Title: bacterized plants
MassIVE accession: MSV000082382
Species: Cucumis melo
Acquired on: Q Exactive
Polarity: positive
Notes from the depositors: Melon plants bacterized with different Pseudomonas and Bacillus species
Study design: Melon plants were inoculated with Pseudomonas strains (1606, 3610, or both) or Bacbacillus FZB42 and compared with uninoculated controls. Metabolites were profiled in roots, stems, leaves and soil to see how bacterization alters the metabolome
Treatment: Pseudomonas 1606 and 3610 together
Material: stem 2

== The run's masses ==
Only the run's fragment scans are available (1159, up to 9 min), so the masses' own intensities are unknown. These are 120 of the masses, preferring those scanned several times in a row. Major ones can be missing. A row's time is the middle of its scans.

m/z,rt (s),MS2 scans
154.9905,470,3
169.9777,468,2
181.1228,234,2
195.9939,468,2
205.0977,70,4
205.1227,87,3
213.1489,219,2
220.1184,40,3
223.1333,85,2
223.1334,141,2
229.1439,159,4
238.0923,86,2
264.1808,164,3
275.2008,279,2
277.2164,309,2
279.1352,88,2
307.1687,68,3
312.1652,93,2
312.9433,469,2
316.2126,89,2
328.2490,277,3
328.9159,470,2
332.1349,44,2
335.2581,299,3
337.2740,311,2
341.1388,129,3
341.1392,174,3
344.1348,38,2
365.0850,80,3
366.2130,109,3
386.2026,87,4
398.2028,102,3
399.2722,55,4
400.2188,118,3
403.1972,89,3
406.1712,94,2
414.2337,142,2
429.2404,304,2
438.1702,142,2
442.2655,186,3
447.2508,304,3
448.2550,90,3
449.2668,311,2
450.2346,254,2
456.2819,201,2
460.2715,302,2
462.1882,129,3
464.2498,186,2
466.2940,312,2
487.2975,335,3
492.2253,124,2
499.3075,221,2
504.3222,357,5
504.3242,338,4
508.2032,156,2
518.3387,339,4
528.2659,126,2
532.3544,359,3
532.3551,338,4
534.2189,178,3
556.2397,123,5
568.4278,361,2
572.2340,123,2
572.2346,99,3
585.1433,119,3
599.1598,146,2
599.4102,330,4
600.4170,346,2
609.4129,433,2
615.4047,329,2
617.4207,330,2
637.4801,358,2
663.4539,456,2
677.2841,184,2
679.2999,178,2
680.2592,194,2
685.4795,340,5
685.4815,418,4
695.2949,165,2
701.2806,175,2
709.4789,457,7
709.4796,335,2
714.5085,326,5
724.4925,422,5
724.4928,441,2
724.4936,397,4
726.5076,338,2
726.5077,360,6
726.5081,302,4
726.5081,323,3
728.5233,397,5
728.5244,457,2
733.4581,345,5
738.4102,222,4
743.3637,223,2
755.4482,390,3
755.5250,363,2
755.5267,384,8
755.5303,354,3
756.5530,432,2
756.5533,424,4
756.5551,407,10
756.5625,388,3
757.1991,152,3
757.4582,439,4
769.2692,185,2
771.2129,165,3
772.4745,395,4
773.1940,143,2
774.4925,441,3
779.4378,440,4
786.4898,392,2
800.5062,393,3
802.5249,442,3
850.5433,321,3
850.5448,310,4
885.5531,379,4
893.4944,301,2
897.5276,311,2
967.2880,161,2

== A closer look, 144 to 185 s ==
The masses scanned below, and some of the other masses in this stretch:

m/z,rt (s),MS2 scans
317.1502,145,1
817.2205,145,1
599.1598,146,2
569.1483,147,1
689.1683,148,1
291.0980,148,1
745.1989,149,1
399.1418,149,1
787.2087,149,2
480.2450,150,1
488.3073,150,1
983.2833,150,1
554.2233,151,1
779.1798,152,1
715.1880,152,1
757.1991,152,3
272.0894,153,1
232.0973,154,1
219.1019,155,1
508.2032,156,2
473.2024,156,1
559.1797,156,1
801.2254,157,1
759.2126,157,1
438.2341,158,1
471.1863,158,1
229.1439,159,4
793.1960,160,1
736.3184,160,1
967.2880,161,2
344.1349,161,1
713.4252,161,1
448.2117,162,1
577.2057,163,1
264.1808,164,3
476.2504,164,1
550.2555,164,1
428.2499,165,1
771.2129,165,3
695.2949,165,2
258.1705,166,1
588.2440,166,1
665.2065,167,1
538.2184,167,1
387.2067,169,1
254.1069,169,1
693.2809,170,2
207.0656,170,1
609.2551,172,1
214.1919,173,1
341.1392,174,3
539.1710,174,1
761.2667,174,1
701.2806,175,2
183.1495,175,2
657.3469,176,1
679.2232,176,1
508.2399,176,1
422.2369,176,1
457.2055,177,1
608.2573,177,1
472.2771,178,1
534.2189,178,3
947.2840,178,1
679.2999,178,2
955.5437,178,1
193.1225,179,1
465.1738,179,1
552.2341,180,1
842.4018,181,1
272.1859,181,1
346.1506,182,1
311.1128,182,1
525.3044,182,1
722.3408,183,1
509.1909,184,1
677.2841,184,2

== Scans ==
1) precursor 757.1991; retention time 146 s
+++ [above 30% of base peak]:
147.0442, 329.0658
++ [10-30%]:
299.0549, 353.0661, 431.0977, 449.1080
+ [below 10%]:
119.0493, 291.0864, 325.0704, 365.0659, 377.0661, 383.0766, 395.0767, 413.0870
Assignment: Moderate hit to Isoorientin-2''-O-(6'''-(E)-P-coumaroyl)-glucoside, O=C(C=Cc1ccc(O)cc1)OCC1OC(OC2C(c3c(O)cc4oc(-c5ccc(O)c(O)c5)cc(=O)c4c3O)OC(CO)C(O)C2O)C(O)C(O)C1O; C36H36O18 as [M+H]+. The formula is firmer than the structure.

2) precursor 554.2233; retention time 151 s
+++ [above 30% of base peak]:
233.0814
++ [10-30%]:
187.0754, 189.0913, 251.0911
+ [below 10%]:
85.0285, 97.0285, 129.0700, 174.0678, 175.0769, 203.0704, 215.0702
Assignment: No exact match. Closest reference: Isolariciresinol 9'-O-glucoside, COc1cc(C2c3cc(O)c(OC)cc3CC(CO)C2COC2OC(CO)C(O)C(O)C2O)ccc1O ([M+NH4]+ 540.2439), shifted by +13.9793 (+O -H2). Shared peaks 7, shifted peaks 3. Ion C26H36NO12+, neutral C26H32O12. Most simply CH2 oxidized to a carbonyl, position undetermined. Treat the relationship as a lead only.

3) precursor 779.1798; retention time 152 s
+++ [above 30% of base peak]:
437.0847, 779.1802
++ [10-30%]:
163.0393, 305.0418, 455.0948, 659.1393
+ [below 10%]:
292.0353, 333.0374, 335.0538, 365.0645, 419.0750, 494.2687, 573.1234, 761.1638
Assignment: Elutes with scan 1, and together they fit one molecule, C36H36O18, as [M+H]+ there and [M+Na]+ here. From this scan alone: Peaks explained: 455.0948 C21H20NaO10+, 437.0847 C21H18NaO9+, 305.0418 C16H10NaO5+, 163.0393 C9H7O3+. [M+Na]+ of C36H36O18; a weak lead is Isovitexin 7-O-(6'''-caffeoyl)-glucopyranoside, O=C(C=Cc1ccc(O)c(O)c1)OCC1OC(Oc2cc3oc(-c4ccc(O)cc4)cc(=O)c3c(O)c2C2OC(CO)C(O)C(O)C2O)C(O)C(O)C1O or something close to it. (p = 0.53).
Chance of each structure for C36H36O18 [M+Na]+: 13% Isovitexin 7-O-(6'''-caffeoyl)-glucopyranoside, O=C(C=Cc1ccc(O)c(O)c1)OCC1OC(Oc2cc3oc(-c4ccc(O)cc4)cc(=O)c3c(O)c2C2OC(CO)C(O)C(O)C2O)C(O)C(O)C1O; 6% O=C(C=Cc1ccc(O)c(O)c1)OCC1OC(OC2C(c3c(O)cc4oc(-c5ccc(O)cc5)cc(=O)c4c3O)OC(CO)C(O)C2O)C(O)C(O)C1O; 81% not listed

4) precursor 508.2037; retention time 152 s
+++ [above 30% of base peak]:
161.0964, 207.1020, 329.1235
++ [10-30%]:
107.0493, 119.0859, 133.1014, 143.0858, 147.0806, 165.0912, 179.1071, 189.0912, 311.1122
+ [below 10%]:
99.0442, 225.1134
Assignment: Likely formula C21H30O13 ([M+NH4]+, ion C21H34NO13+). (p = 0.99)

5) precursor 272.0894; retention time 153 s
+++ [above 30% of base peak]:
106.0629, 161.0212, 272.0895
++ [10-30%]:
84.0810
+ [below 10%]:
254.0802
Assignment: Fragments: 161.0212 C7H6NaO3+, 106.0629 C5H9NNa+, 84.0810 C5H10N+. Likely formula C13H15NO4 ([M+Na]+, ion C13H15NNaO4+). (p = 0.78).
Chance of each structure for C13H15NO4 [M+Na]+: 17% 1-(3-hydroxybenzoyl)piperidine-2-carboxylic acid, O=C(O)C1CCCCN1C(=O)c1cccc(O)c1; 83% not listed

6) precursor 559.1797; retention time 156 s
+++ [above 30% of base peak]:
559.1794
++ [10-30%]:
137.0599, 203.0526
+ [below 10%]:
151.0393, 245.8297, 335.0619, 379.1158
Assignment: Mass differences fit C6H12O6 to 379.1158. Likely formula C26H32O12 ([M+Na]+, ion C26H32NaO12+). (p = 0.87).
Chance of each structure for C26H32O12 [M+Na]+: 11% 1-Hydroxypinoresinol 1-O-glucoside, COc1cc(C2OCC3(OC4OC(CO)C(O)C(O)C4O)C(c4ccc(O)c(OC)c4)OCC23)ccc1O; 8% COc1cc(CC2C(=O)OCC2C(OC2OC(CO)C(O)C(O)C2O)c2ccc(O)c(OC)c2)ccc1O; 6% 4beta-[(beta-glucopyranosyl)hydroxy]-pinoresinol, COc1cc(C2OC(OC3OC(CO)C(O)C(O)C3O)C3C(c4ccc(O)c(OC)c4)OCC23)ccc1O; 4% COc1cc(CC2COC(=O)C2C(OC2OC(CO)C(O)C(O)C2O)c2ccc(O)c(OC)c2)ccc1O (in silico); 71% not listed

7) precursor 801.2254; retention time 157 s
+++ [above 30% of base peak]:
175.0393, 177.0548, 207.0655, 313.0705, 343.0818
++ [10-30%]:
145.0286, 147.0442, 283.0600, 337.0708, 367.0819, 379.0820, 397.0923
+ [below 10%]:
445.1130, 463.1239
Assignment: [M+H]+ of C38H40O19; a weak lead is 6'''-O-Sinapoylsaponarin, COc1cc(C=CC(=O)OCC2OC(Oc3cc4oc(-c5ccc(O)cc5)cc(=O)c4c(O)c3C3OC(CO)C(O)C(O)C3O)C(O)C(O)C2O)cc(OC)c1O or something close to it. (p = 0.52).
Chance of each structure for C38H40O19 [M+H]+: 15% 6'''-O-Sinapoylsaponarin, COc1cc(C=CC(=O)OCC2OC(Oc3cc4oc(-c5ccc(O)cc5)cc(=O)c4c(O)c3C3OC(CO)C(O)C(O)C3O)C(O)C(O)C2O)cc(OC)c1O; 9% 2''-O-(6-sinapoylglucosyl)isovitexin, COc1cc(C=CC(=O)OCC2OC(OC3C(c4c(O)cc5oc(-c6ccc(O)cc6)cc(=O)c5c4O)OC(CO)C(O)C3O)C(O)C(O)C2O)cc(OC)c1O; 76% not listed

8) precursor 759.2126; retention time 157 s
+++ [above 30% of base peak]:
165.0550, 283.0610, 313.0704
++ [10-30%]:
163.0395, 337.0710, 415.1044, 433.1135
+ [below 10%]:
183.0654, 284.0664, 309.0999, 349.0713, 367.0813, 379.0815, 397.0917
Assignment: Likely formula C36H38O18 ([M+H]+, ion C36H39O18+). (p = 0.99)

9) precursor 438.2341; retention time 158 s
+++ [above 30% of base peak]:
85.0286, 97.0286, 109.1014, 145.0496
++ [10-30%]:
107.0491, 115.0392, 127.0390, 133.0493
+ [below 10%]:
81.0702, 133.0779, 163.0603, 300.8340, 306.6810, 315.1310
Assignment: Likely formula C19H32O10 ([M+NH4]+, ion C19H36NO10+). (p = 0.96).
Chance of each structure for C19H32O10 [M+NH4]+: 13% C=CC(CCC=CC)OC1OC(COC2OCC(O)C(O)C2O)C(O)C(O)C1O (in silico); 87% not listed

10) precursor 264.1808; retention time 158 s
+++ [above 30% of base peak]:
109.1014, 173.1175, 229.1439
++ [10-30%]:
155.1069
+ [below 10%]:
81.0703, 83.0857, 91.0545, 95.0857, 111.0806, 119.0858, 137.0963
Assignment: Mass differences fit H2O + NH3 to 229.1439, C3H9NO2 to 173.1175. Peaks explained: 229.1439 C12H21O4+, 173.1175 C9H17O3+, 109.1014 C8H13+. A weak lead: MG 9:1;O, C12H22O5, [M+NH4]+. (p = 0.57)

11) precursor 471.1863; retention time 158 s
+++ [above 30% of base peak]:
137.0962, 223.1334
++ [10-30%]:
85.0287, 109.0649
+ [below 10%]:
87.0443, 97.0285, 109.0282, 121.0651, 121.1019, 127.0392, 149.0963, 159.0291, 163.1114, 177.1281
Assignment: Fragments: 223.1334 C13H19O3+, 149.0963 C10H13O+, 137.0962 C9H13O+, 121.0651 C8H9O+, 109.0649 C7H9O+, 85.0287 C4H5O2+. Best ion formula, uncertain: C22H31O11+. (p = 0.78)

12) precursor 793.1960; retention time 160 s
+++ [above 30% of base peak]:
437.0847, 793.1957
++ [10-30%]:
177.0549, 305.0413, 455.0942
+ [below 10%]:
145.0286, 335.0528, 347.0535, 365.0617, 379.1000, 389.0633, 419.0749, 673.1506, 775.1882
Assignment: Fragments: 437.0847 C21H18NaO9+, 177.0549 C10H9O3+. Likely formula C37H38O18 ([M+Na]+, ion C37H38NaO18+). (p = 0.99).
Chance of each structure for C37H38O18 [M+Na]+: 27% 2''-O-(6-feruloylglucosyl)isovitexin, COc1cc(C=CC(=O)OCC2OC(OC3C(c4c(O)cc5oc(-c6ccc(O)cc6)cc(=O)c5c4O)OC(CO)C(O)C3O)C(O)C(O)C2O)ccc1O; 12% 6'''-Feruloylsaponarin, COc1cc(C=CC(=O)OCC2OC(Oc3cc4oc(-c5ccc(O)cc5)cc(=O)c4c(O)c3C3OC(CO)C(O)C(O)C3O)C(O)C(O)C2O)ccc1O; 61% not listed

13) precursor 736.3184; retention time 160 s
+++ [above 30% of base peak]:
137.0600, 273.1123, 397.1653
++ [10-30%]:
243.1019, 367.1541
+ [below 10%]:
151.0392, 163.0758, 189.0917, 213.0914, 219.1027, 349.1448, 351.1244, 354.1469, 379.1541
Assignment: Best ion formula, uncertain: C37H46N5O11+. This ion alone may not settle the call. (p = 0.54)

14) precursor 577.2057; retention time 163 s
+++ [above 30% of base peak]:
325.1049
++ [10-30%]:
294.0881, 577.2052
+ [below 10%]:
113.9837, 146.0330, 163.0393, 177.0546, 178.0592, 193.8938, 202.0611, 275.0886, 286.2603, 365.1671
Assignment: Assigned product ions: 325.1049 C17H18NaO5+, 275.0886 C13H16NaO5+, 177.0546 C10H9O3+, 163.0393 C9H7O3+. Likely formula C30H34O10 ([M+Na]+, ion C30H34NaO10+). (p = 0.93).
Chance of each structure for C30H34O10 [M+Na]+: 12% COC1=CC2(C=CC1=O)C(CO)C(c1ccc(O)c(OC)c1)OC2C(CO)Oc1ccc(C=CCO)cc1OC; 88% not listed

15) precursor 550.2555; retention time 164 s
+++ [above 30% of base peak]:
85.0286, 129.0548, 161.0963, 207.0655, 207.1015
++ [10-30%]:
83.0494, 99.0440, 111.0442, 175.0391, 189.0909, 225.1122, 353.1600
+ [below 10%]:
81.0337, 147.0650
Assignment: By mass alone: 129.0548 C6H9O3+, 111.0442 C6H7O2+, 99.0440 C5H7O2+, 85.0286 C4H5O2+, 83.0494 C5H7O+. Formula candidates: C30H36N3O7+, score 0.38.

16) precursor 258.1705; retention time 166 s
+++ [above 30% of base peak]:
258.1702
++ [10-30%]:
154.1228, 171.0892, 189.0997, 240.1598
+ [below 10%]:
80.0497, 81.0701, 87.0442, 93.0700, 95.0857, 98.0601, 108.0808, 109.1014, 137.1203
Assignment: Ion formula C13H24NO4+; adduct and structure open. (p = 1.00)

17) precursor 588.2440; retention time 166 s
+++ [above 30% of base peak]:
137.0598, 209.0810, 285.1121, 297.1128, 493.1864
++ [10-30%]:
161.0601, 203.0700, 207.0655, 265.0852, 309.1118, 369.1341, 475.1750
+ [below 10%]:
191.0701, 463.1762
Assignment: Likely formula C30H34O11 ([M+NH4]+, ion C30H38NO11+). (p = 0.98)

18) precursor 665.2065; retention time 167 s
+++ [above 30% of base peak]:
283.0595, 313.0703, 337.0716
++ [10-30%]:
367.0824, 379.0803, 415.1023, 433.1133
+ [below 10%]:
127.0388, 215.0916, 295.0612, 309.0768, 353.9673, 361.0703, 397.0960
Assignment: Likely formula C31H36O16 ([M+H]+, ion C31H37O16+). (p = 0.99)

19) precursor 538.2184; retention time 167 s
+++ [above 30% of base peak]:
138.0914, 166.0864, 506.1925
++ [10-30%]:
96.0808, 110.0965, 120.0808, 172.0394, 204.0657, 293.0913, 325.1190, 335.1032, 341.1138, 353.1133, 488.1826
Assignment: Likely formula C28H31N3O8 ([M+H]+, ion C28H32N3O8+). (p = 0.94)

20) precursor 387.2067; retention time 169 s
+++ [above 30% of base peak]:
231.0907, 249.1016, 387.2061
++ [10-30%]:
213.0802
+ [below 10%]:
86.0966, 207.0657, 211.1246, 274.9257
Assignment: By mass alone: 86.0966 C5H12N+. Formula candidates: C17H31N4O4S+, score 0.69. If right, neutral C17H30N4O4S, [M+H]+.

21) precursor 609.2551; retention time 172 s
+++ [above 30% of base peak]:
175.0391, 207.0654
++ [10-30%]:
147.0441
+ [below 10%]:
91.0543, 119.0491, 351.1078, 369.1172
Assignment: Fragment formulas: 207.0654 C11H11O4+, 175.0391 C10H7O3+, 147.0441 C9H7O2+. Ion formula C30H41O13+; adduct and structure open. (p = 0.99)

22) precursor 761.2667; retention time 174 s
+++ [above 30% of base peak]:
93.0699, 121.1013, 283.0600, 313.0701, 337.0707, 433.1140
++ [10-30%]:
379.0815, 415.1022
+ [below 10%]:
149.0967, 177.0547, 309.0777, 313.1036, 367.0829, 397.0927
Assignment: Likely formula C37H44O17 ([M+H]+, ion C37H45O17+). (p = 0.97) Likely class: Flavonoids.

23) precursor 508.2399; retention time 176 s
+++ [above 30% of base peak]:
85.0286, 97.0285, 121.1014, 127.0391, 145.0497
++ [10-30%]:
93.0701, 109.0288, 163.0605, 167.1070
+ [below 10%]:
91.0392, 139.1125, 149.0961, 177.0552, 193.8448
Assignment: Likely formula C22H34O12 ([M+NH4]+, ion C22H38NO12+). (p = 0.99).
Chance of each structure for C22H34O12 [M+NH4]+: 21% jasminoside R, CC1=C(C(=O)OC2OC(COC3OC(CO)C(O)C(O)C3O)C(O)C(O)C2O)C(C)(C)CC=C1; 6% CCC=CCC=CC=CC(=O)OC1OC(CO)C(O)C(O)C1OC1OC(CO)C(O)C(O)C1O; 73% not listed

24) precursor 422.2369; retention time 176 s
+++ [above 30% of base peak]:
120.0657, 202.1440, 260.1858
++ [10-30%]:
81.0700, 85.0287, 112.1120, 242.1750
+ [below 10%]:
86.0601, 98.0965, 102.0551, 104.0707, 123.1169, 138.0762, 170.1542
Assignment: Ion formula C19H36NO9+; adduct and structure open. (p = 0.94)

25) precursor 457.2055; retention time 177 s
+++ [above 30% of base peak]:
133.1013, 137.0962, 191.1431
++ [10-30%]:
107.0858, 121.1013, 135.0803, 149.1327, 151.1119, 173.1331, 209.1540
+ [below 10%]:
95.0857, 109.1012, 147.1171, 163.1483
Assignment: Assigned product ions: 191.1431 C13H19O+, 133.1013 C10H13+. Ion formula C22H33O10+; adduct and structure open. (p = 1.00)

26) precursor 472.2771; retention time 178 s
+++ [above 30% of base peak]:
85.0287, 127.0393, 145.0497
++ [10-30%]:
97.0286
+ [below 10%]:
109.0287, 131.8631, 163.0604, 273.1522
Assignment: Peaks explained: 145.0497 C6H9O4+, 127.0393 C6H7O3+, 97.0286 C5H5O2+, 85.0287 C4H5O2+. Likely formula C20H38O11 ([M+NH4]+, ion C20H42NO11+). (p = 0.99). Likely class: Fatty Acyls.
Chance of each structure for C20H38O11 [M+NH4]+: 18% CCCCCCCCOC1OC(CO)C(OC2OC(CO)C(O)C(O)C2O)C(O)C1O; 82% not listed

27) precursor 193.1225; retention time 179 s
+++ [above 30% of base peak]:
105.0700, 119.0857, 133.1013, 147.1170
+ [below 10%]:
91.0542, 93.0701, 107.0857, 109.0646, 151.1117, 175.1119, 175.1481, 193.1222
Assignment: Assigned product ions: 147.1170 C11H15+, 133.1013 C10H13+, 119.0857 C9H11+, 105.0700 C8H9+. Ion formula C12H17O2+; adduct and structure open. (p = 1.00)

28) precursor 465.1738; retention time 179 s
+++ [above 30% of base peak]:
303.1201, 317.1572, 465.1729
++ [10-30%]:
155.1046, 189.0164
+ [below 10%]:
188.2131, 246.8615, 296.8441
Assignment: Likely formula C21H30O10 ([M+Na]+, ion C21H30NaO10+). (p = 0.96)

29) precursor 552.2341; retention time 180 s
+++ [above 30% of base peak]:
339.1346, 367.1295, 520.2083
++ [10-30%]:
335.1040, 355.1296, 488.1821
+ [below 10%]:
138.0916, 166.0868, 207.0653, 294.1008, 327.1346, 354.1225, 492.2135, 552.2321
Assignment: Mass differences fit CH4O to 520.2083. Likely formula C29H33N3O8 ([M+H]+, ion C29H34N3O8+). (p = 0.76) Likely class: Tetrapyrroles and derivatives.

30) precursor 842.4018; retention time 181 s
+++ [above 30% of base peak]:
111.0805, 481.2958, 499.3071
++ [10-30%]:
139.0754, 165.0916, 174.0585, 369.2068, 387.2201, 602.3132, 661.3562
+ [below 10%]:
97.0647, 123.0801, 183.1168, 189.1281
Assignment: By mass alone: 165.0916 C10H13O2+, 123.0801 C8H11O+, 111.0805 C7H11O+, 97.0647 C6H9O+.

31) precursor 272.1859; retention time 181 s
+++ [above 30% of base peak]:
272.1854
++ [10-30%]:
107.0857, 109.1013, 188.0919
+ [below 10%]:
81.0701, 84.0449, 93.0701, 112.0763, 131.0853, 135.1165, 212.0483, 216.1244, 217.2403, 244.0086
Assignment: Fragments: 188.0919 C8H14NO4+, 109.1013 C8H13+, 107.0857 C8H11+, 93.0701 C7H9+, 84.0449 C4H6NO+, 81.0701 C6H9+. Best ion formula, uncertain: C14H26NO4+. (p = 0.80)

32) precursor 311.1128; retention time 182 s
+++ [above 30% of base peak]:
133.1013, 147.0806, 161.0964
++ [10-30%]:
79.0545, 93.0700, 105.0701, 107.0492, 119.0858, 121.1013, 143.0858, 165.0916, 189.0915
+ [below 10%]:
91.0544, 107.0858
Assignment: Peaks explained: 161.0964 C11H13O+, 147.0806 C10H11O+, 133.1013 C10H13+, 119.0858 C9H11+, 107.0492 C7H7O+, 105.0701 C8H9+. Formula only (level 4): C15H18O7, [M+H]+.

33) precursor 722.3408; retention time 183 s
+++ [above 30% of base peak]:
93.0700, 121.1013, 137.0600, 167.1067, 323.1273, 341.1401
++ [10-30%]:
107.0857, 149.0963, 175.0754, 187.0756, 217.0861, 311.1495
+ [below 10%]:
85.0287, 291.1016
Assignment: By mass alone: 149.0963 C10H13O+, 137.0600 C8H9O2+, 121.1013 C9H13+, 107.0857 C8H11+, 93.0700 C7H9+.

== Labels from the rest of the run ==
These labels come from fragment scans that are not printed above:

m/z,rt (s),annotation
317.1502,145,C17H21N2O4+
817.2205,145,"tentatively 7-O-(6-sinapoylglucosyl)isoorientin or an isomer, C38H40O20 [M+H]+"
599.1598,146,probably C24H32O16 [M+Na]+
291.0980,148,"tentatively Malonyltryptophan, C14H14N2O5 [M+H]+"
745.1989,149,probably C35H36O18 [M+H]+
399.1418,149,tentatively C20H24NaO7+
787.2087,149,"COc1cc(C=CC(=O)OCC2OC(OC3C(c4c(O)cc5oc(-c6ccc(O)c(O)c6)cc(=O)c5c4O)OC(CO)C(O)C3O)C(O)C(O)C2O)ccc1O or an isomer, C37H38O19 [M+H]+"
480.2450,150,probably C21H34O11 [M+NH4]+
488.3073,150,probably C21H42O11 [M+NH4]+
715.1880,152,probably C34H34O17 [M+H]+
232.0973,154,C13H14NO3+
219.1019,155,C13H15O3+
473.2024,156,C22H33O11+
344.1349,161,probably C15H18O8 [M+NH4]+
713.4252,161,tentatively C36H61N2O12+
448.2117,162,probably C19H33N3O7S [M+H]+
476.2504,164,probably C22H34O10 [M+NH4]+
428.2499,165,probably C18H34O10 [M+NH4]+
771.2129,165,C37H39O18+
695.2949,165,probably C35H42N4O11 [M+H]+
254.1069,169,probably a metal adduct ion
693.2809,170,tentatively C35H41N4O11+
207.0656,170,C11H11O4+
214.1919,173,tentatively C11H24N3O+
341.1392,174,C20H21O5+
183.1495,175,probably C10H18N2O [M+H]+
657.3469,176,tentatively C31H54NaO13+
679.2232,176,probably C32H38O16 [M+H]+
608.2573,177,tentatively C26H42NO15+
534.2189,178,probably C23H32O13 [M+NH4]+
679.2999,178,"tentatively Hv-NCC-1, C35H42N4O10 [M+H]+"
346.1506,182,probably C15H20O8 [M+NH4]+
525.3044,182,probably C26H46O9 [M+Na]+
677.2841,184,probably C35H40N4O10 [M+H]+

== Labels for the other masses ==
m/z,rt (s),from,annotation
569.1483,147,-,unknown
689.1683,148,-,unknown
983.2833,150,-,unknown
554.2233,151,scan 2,probably C26H32O12 [M+NH4]+
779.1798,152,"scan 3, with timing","tentatively Isovitexin 7-O-(6'''-caffeoyl)-glucopyranoside or an isomer, C36H36O18 [M+Na]+, though it may just be [M+Na]+ of the molecule that gives 757.1991 (C36H36O18)"
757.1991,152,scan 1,"tentatively Isoorientin-2''-O-(6'''-(E)-P-coumaroyl)-glucoside or an isomer, C36H36O18 [M+H]+"
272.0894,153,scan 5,probably C13H15NO4 [M+Na]+
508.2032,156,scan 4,probably C21H30O13 [M+NH4]+
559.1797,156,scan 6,probably C26H32O12 [M+Na]+
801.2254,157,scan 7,"tentatively 6'''-O-Sinapoylsaponarin or an isomer, C38H40O19 [M+H]+"
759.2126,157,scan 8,probably C36H38O18 [M+H]+
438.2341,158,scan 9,probably C19H32O10 [M+NH4]+
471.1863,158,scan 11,tentatively C22H31O11+
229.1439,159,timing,probably [M+H-H2O]+ of the molecule that gives 264.1808 (tentatively MG 9:1;O)
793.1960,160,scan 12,probably C37H38O18 [M+Na]+
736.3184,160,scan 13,tentatively C37H46N5O11+
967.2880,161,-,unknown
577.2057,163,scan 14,probably C30H34O10 [M+Na]+
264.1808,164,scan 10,"tentatively MG 9:1;O, C12H22O5 [M+NH4]+"
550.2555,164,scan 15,unknown
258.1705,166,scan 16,C13H24NO4+
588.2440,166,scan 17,probably C30H34O11 [M+NH4]+
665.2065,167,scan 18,probably C31H36O16 [M+H]+
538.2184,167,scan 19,probably C28H31N3O8 [M+H]+
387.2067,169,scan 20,unknown
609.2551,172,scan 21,C30H41O13+
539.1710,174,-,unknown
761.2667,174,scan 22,probably C37H44O17 [M+H]+
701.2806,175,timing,probably [M+Na]+ of the molecule that gives 679.2999 (tentatively Hv-NCC-1)
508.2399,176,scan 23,probably C22H34O12 [M+NH4]+
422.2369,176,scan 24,C19H36NO9+
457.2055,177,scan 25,C22H33O10+
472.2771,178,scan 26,probably C20H38O11 [M+NH4]+
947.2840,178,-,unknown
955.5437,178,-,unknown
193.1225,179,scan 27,C12H17O2+
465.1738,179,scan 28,probably C21H30O10 [M+Na]+
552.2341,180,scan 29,probably C29H33N3O8 [M+H]+
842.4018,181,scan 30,unknown
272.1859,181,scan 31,tentatively C14H26NO4+
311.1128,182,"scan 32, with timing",probably [M+H-H2O]+ of the molecule that gives 346.1506 (C15H20O8)
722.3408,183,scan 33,unknown
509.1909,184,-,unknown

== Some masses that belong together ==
- At 164 s, 2 masses probably come from one molecule, tentatively MG 9:1;O (C12H22O5): 264.1808 [M+NH4]+ and 229.1439 [M+H-H2O]+.
- At 178 s, 2 masses probably come from one molecule, tentatively Hv-NCC-1 (C35H42N4O10): 679.2999 [M+H]+ and 701.2806 [M+Na]+.
- At 182 s, 2 masses probably come from one molecule, C15H20O8: 346.1506 [M+NH4]+ and 311.1128 [M+H-H2O]+.